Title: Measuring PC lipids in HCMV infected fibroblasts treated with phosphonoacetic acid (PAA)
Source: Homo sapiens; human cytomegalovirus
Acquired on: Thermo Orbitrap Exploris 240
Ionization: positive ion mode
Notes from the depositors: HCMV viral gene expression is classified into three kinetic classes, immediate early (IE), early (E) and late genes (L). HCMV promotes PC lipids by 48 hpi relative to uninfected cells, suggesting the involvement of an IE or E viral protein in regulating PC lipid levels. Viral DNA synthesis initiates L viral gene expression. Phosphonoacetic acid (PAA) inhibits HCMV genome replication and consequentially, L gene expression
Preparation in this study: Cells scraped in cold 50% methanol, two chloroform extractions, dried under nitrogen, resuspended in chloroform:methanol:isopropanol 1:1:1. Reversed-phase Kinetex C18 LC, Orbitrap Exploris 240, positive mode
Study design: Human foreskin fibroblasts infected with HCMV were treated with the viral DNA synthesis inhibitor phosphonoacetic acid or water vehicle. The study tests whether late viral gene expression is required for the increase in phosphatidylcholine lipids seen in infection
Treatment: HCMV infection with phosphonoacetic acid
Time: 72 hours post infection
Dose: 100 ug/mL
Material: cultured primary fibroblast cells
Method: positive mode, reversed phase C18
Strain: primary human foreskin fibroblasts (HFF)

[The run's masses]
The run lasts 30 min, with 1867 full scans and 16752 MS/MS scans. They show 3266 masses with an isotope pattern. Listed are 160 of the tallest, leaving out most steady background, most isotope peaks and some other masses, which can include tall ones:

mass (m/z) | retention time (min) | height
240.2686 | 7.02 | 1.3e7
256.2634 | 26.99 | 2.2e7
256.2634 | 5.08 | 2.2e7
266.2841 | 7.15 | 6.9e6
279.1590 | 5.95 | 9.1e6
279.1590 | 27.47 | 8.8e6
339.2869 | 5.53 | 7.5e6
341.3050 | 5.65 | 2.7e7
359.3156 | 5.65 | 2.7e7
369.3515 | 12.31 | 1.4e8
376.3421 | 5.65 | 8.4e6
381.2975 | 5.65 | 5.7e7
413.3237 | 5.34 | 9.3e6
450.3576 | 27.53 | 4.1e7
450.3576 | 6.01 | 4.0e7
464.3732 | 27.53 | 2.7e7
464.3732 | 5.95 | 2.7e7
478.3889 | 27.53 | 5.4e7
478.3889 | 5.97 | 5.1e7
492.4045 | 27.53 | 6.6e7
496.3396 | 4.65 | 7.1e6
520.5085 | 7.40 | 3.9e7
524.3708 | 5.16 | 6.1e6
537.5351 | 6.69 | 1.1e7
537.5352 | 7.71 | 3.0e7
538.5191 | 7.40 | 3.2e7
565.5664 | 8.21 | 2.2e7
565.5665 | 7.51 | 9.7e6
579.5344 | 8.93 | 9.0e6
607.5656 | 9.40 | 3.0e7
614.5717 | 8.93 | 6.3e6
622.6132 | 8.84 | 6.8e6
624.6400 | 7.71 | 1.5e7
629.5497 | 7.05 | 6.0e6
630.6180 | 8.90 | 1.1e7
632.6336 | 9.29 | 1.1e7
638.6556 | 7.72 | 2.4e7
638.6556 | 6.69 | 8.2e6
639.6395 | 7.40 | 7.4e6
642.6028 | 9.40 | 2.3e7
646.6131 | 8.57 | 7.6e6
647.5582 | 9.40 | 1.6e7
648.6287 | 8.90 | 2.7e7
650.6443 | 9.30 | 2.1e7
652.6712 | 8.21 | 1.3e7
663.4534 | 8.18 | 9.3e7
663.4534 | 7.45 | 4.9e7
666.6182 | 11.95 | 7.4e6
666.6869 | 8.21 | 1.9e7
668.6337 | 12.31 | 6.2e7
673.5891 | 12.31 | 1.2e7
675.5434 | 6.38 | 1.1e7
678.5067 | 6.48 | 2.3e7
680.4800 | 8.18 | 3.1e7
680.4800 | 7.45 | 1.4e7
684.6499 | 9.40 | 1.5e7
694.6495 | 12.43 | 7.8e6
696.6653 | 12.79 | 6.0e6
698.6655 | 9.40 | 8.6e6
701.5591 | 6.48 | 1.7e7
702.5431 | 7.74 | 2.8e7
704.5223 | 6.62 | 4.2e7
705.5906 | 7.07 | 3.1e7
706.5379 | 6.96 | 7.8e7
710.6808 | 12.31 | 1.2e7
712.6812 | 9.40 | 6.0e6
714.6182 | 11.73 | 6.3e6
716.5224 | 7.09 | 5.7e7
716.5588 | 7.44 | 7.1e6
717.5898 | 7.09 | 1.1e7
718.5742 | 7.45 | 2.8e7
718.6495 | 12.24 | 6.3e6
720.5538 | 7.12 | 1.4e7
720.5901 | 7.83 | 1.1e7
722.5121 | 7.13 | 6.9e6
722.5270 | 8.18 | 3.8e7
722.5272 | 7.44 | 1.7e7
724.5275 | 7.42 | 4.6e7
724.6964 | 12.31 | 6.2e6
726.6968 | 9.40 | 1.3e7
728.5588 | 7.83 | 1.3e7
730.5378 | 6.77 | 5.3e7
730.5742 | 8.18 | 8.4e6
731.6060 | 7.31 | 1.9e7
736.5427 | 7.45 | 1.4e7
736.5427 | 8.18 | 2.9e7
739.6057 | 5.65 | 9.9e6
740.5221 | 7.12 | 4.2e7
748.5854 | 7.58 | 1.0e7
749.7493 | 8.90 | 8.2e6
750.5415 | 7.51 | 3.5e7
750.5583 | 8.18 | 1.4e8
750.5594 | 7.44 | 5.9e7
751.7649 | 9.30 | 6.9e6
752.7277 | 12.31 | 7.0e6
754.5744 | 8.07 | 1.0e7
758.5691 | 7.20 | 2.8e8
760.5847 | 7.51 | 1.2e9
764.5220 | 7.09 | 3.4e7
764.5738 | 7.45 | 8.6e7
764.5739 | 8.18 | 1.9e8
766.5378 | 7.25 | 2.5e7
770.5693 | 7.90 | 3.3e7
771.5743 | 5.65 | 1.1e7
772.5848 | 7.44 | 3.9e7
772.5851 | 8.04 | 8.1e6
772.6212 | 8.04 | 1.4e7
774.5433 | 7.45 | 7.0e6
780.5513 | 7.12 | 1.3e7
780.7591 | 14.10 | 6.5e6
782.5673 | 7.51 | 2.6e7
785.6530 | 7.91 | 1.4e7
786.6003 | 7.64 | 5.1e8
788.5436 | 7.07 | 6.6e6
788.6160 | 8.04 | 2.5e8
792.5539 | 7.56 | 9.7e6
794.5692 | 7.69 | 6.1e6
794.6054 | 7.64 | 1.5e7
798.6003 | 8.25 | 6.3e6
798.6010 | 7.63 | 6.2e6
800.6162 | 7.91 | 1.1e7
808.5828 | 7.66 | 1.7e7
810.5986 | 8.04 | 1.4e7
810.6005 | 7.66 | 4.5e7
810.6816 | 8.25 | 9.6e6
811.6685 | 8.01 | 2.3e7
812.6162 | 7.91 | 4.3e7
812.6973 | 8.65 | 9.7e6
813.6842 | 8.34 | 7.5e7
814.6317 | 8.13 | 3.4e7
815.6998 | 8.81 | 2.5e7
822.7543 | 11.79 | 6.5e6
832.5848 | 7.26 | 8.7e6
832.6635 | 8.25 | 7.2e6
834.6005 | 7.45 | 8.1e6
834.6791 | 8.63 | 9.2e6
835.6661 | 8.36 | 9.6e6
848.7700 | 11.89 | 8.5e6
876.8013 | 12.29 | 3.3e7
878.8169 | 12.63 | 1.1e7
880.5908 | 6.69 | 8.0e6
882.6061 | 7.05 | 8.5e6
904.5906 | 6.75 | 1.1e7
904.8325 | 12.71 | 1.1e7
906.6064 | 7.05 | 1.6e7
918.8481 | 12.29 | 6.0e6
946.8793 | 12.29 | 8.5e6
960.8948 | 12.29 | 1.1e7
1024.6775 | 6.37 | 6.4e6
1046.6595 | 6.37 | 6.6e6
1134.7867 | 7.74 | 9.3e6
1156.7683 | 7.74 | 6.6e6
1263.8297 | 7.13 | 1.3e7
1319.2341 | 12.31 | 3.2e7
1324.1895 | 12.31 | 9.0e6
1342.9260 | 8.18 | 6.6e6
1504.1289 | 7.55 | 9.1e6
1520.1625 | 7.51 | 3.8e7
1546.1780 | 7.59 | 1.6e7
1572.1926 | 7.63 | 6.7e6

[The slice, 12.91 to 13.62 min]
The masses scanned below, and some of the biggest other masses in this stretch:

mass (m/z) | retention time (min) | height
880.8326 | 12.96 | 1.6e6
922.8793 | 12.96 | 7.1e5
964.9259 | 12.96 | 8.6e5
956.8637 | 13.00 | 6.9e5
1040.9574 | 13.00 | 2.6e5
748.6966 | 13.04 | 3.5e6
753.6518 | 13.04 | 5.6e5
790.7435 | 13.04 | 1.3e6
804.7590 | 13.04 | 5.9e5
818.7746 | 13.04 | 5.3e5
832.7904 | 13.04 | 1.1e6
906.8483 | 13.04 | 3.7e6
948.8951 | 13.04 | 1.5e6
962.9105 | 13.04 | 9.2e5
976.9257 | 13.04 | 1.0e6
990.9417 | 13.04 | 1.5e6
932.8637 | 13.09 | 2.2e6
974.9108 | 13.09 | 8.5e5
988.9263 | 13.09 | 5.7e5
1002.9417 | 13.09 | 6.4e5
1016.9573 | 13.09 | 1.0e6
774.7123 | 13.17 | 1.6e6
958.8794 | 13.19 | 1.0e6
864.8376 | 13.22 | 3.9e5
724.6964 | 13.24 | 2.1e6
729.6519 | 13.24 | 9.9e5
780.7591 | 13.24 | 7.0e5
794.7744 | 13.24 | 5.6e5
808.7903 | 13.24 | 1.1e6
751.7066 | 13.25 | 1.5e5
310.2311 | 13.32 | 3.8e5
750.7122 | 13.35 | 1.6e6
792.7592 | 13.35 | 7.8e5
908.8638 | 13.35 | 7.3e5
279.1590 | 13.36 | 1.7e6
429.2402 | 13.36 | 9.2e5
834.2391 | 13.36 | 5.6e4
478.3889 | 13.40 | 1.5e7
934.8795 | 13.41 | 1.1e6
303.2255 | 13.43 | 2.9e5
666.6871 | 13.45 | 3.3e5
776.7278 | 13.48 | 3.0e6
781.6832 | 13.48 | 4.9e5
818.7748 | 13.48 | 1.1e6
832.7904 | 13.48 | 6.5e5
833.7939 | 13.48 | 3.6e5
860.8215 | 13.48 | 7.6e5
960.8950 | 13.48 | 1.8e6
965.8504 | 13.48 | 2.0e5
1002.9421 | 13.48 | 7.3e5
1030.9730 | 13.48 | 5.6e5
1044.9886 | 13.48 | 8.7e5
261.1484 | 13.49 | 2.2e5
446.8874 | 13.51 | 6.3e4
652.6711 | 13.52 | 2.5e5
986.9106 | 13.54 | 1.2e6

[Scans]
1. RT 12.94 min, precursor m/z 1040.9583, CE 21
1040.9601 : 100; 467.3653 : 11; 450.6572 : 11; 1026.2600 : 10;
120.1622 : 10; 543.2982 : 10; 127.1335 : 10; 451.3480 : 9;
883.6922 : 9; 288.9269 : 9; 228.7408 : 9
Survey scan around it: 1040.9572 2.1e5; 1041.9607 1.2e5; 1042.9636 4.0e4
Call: Ion formula probably C67H126NO6+.

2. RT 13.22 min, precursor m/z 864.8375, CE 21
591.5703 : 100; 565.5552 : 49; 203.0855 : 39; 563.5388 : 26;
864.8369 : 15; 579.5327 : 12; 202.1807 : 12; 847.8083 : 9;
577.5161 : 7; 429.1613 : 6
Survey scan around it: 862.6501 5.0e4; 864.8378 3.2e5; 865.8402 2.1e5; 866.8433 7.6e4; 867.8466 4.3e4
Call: Ion formula probably C55H110NO5+.
Peak formulas, by exact mass:
- 864.8369 = C55H110NO5+ precursor
- 591.5703 = C39H75O3+
- 565.5552 = C37H73O3+
- 563.5388 = C37H71O3+
- 202.1807 = C11H24NO2+

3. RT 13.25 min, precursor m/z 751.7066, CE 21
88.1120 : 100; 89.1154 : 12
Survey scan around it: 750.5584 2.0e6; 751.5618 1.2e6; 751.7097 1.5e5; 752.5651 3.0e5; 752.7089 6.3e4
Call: Candidate ion formulas, none certain: C50H91N2O2+, score 0.12. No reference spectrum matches. The spectrum may be mixed.

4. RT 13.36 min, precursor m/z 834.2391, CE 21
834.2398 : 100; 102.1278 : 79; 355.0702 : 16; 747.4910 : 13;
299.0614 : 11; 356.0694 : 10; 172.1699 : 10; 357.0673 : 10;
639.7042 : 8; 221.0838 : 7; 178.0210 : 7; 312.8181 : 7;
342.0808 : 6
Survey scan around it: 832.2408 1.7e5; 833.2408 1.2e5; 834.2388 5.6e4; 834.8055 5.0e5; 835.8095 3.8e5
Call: No formula scored well. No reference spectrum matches. The spectrum may be mixed.

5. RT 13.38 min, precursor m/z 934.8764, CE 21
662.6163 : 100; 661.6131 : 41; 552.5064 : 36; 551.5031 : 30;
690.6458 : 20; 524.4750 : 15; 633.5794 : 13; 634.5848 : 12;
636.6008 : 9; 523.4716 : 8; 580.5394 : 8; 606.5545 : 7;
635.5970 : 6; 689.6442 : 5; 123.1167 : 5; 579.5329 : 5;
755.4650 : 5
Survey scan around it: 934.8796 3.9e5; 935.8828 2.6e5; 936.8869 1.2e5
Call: triacylglycerol; TG 56:1; C59H112O6; [M+NH4]+. Sum composition; the individual chains are not resolved.
Peak formulas, by exact mass:
- 689.6442 = C45H85O4+
- 661.6131 = C43H81O4+
- 635.5970 = C41H79O4+
- 579.5329 = C37H71O4+
- 551.5031 = C35H67O4+
- 523.4716 = C33H63O4+
- 123.1167 = C9H15+

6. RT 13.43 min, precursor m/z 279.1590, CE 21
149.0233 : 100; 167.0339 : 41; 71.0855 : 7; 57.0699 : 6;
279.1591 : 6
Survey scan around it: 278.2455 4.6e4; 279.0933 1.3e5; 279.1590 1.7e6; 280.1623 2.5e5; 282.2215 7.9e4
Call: Tentatively MEHP, CCCCC(CC)COC(=O)c1ccccc1C(=O)O (C16H22O4, [M+H]+). Estimated probability 0.67.
Chance of each structure for C16H22O4 [M+H]+:
- 67% MEHP, CCCCC(CC)COC(=O)c1ccccc1C(=O)O
- 4% Octyl hydrogen phthalate, CCCCCCCCOC(=O)c1ccccc1C(=O)O
- 29% not listed
Peak formulas, by exact mass:
- 279.1591 = C16H23O4+ precursor
- 167.0339 = C8H7O4+ (C8H16 lost)
- 149.0233 = C8H5O3+ (C8H18O lost)
- 71.0855 = C5H11+
- 57.0699 = C4H9+

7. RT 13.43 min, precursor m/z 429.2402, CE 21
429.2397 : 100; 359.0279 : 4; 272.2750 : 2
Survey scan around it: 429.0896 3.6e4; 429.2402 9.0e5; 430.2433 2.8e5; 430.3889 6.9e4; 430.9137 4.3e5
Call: Reads as siloxane background ion. A better scan would help confirm this. Estimated probability 0.93.

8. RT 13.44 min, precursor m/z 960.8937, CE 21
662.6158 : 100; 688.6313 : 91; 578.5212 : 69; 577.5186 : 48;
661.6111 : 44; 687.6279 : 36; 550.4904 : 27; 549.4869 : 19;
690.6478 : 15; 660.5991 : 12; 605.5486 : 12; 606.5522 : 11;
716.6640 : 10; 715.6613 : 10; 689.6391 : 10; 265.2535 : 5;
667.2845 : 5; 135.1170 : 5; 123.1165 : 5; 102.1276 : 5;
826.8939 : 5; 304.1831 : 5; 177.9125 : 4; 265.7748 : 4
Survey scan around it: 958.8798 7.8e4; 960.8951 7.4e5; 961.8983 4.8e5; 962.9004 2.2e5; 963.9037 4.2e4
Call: [M+NH4]+ of TG 58:2, C61H114O6 (rule-based lipid annotation).
Peak formulas, by exact mass:
- 715.6613 = C47H87O4+
- 687.6279 = C45H83O4+
- 661.6111 = C43H81O4+
- 605.5486 = C39H73O4+
- 577.5186 = C37H69O4+
- 549.4869 = C35H65O4+
- 135.1170 = C10H15+
- 123.1165 = C9H15+
- 102.1276 = C6H16N+

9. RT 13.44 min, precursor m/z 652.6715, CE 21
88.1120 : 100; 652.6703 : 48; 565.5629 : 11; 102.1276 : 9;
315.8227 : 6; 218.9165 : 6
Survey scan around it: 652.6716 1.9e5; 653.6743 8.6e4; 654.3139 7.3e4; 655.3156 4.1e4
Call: Candidate ion formulas, none certain: C41H86N3O2+, score 0.25. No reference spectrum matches.

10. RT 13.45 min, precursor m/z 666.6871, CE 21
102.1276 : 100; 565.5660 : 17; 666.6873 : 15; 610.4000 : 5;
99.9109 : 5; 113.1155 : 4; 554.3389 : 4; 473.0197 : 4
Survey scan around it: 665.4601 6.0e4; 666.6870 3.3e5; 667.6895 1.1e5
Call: Candidate ion formulas, none certain: C42H88N3O2+, score 0.14. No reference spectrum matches.

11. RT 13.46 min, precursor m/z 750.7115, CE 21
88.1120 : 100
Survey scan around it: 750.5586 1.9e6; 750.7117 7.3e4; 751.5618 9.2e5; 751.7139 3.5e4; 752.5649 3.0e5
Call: Ion formula probably C51H92NO2+. Estimated probability 0.88. The spectrum may be mixed.

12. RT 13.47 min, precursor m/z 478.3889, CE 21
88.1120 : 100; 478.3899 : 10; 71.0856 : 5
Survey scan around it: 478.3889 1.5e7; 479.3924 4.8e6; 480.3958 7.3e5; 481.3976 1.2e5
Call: Ion formula probably C29H52NO4+. Estimated probability 0.74.
Peak formulas, by exact mass:
- 478.3899 = C29H52NO4+ precursor
- 88.1120 = C5H14N+
- 71.0856 = C5H11+

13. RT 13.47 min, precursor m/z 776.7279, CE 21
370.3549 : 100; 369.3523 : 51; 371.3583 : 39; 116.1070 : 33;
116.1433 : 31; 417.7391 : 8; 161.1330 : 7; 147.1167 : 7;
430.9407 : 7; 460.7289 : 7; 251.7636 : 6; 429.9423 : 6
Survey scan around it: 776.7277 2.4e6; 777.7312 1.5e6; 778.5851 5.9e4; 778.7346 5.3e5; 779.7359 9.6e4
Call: Ion formula C53H94NO2+; adduct and structure open. A better scan would help confirm this.

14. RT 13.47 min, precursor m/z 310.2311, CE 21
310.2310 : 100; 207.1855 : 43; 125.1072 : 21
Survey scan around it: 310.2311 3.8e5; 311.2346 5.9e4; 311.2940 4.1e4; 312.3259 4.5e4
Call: C17H32N3S+; most likely C17H31N3S as [M+H]+. No structure assigned. Estimated probability 0.71.
Chance of each structure for C17H31N3S [M+H]+:
- 15% N,N'-dicyclohexylthiomorpholine-4-carboximidamide, C1CCC(N=C(NC2CCCCC2)N2CCSCC2)CC1
- 85% not listed
Peak formulas, by exact mass:
- 310.2310 = C17H32N3S+ precursor
- 207.1855 = C13H23N2+ (C4H9NS lost)
- 125.1072 = C7H13N2+ (C10H19NS lost)

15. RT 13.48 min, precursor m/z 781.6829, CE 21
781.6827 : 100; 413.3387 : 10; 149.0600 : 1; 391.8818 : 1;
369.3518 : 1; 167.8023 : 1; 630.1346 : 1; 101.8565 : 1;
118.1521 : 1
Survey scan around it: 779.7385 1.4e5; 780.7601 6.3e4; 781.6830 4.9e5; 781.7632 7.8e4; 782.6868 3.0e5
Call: A weak lead: CE 26:3, C53H90O2, [M+Na]+. Another ion of the same compound would help confirm this. Estimated probability 0.58.
Peak formulas, by exact mass:
- 781.6827 = C53H90NaO2+ precursor
- 413.3387 = C26H46NaO2+
- 369.3518 = C27H45+
- 149.0600 = C9H9O2+

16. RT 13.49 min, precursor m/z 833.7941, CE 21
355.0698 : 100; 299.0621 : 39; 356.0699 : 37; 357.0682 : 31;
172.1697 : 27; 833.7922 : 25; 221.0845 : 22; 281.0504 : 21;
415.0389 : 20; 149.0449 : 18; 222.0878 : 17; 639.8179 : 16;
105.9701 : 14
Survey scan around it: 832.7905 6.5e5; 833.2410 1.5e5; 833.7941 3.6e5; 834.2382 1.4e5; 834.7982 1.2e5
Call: No formula scored well. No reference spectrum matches.

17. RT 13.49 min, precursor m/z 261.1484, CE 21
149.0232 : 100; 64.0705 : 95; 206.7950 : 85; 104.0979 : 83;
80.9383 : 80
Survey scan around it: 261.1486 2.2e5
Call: Ion formula probably C16H21O3+.

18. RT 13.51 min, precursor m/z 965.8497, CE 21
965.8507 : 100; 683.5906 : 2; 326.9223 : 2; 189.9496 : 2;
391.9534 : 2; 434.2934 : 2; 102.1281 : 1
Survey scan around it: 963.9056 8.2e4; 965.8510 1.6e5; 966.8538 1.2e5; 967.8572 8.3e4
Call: Elutes with scan 8, and the two masses fit one molecule, C61H114O6, as [M+NH4]+ there and [M+Na]+ here. That would make the ion C61H114NaO6+.

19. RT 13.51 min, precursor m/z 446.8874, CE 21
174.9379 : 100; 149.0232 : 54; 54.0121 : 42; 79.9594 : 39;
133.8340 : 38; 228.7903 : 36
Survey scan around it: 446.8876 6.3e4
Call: Reads as inorganic or metal-containing ion. Estimated probability 0.65.

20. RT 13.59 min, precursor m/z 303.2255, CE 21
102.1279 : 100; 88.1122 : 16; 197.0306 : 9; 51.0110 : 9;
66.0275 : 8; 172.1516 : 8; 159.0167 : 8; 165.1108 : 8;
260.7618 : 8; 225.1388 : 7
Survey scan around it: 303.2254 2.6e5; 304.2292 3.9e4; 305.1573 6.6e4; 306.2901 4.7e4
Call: No formula scored well. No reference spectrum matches.

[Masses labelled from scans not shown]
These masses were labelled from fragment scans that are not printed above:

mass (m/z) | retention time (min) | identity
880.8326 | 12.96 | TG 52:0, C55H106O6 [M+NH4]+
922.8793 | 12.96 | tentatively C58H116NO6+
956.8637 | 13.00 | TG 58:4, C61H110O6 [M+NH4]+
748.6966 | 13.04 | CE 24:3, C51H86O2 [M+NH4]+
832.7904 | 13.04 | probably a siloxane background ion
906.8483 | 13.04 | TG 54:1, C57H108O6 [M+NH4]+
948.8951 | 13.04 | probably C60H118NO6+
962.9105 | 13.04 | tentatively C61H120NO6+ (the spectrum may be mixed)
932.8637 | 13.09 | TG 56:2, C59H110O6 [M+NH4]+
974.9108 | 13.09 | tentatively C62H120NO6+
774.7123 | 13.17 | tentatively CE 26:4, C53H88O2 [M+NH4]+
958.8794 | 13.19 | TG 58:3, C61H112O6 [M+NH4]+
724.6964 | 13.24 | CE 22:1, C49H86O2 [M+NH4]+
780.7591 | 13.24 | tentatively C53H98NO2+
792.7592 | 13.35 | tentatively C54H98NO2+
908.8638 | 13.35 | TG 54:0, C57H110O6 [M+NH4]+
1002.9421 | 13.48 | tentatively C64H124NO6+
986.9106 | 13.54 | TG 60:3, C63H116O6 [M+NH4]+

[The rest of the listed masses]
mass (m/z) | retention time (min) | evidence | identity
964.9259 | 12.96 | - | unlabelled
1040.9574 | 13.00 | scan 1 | tentatively C67H126NO6+
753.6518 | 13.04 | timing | probably [M+Na]+ of the molecule that gives 748.6966 (CE 24:3)
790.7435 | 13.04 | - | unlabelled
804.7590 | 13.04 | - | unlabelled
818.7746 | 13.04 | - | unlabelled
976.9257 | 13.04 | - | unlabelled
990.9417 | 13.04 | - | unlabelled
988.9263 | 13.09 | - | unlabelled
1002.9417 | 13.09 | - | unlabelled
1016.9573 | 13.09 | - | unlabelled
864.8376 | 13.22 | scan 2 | tentatively C55H110NO5+
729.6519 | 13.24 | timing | probably [M+Na]+ of the molecule that gives 724.6964 (CE 22:1)
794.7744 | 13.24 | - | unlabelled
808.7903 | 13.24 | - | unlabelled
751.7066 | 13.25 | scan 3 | unlabelled
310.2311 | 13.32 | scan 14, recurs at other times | probably C17H31N3S [M+H]+ (perhaps background, or a peak's tail)
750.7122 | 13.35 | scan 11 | tentatively C51H92NO2+ (the spectrum may be mixed)
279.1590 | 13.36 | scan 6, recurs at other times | tentatively MEHP, C16H22O4 [M+H]+, usually a lab contaminant (perhaps background, or a peak's tail)
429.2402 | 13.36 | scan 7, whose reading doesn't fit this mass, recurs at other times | unlabelled (perhaps background, or a peak's tail)
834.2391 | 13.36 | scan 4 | unlabelled
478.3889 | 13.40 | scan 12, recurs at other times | tentatively C29H52NO4+ (perhaps background, or a peak's tail)
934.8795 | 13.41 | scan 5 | TG 56:1, C59H112O6 [M+NH4]+
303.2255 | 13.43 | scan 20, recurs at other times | unlabelled (perhaps background, or a peak's tail)
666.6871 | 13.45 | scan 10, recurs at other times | unlabelled (perhaps background, or a peak's tail)
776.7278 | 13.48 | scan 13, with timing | probably [M+NH4]+ of the molecule that gives 781.6832 (tentatively CE 26:3)
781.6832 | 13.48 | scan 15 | tentatively CE 26:3, C53H90O2 [M+Na]+
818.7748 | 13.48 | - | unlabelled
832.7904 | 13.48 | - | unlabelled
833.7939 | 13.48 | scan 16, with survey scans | probably an isotope peak of 832.7904
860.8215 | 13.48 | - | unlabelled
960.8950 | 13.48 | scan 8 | TG 58:2, C61H114O6 [M+NH4]+
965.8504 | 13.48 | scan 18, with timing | probably [M+Na]+ of the molecule that gives 960.8950 (TG 58:2)
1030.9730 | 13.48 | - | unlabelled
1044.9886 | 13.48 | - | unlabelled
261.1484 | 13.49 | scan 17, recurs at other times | tentatively C16H21O3+ (perhaps background, or a peak's tail)
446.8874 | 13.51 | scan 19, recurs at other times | probably an inorganic or metal-containing ion (perhaps background, or a peak's tail)
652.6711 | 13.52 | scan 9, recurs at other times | unlabelled (perhaps background, or a peak's tail)

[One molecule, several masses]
- At 13.04 min, 2 masses probably come from one molecule, CE 24:3 (C51H86O2): 748.6966 [M+NH4]+ and 753.6518 [M+Na]+.
- At 13.24 min, 2 masses probably come from one molecule, CE 22:1 (C49H86O2): 724.6964 [M+NH4]+ and 729.6519 [M+Na]+.
- At 13.48 min, 2 masses probably come from one molecule, TG 58:2 (C61H114O6): 960.8950 [M+NH4]+ and 965.8504 [M+Na]+.
- At 13.48 min, 2 masses probably come from one molecule, tentatively CE 26:3 (C53H90O2): 781.6832 [M+Na]+ and 776.7278 [M+NH4]+.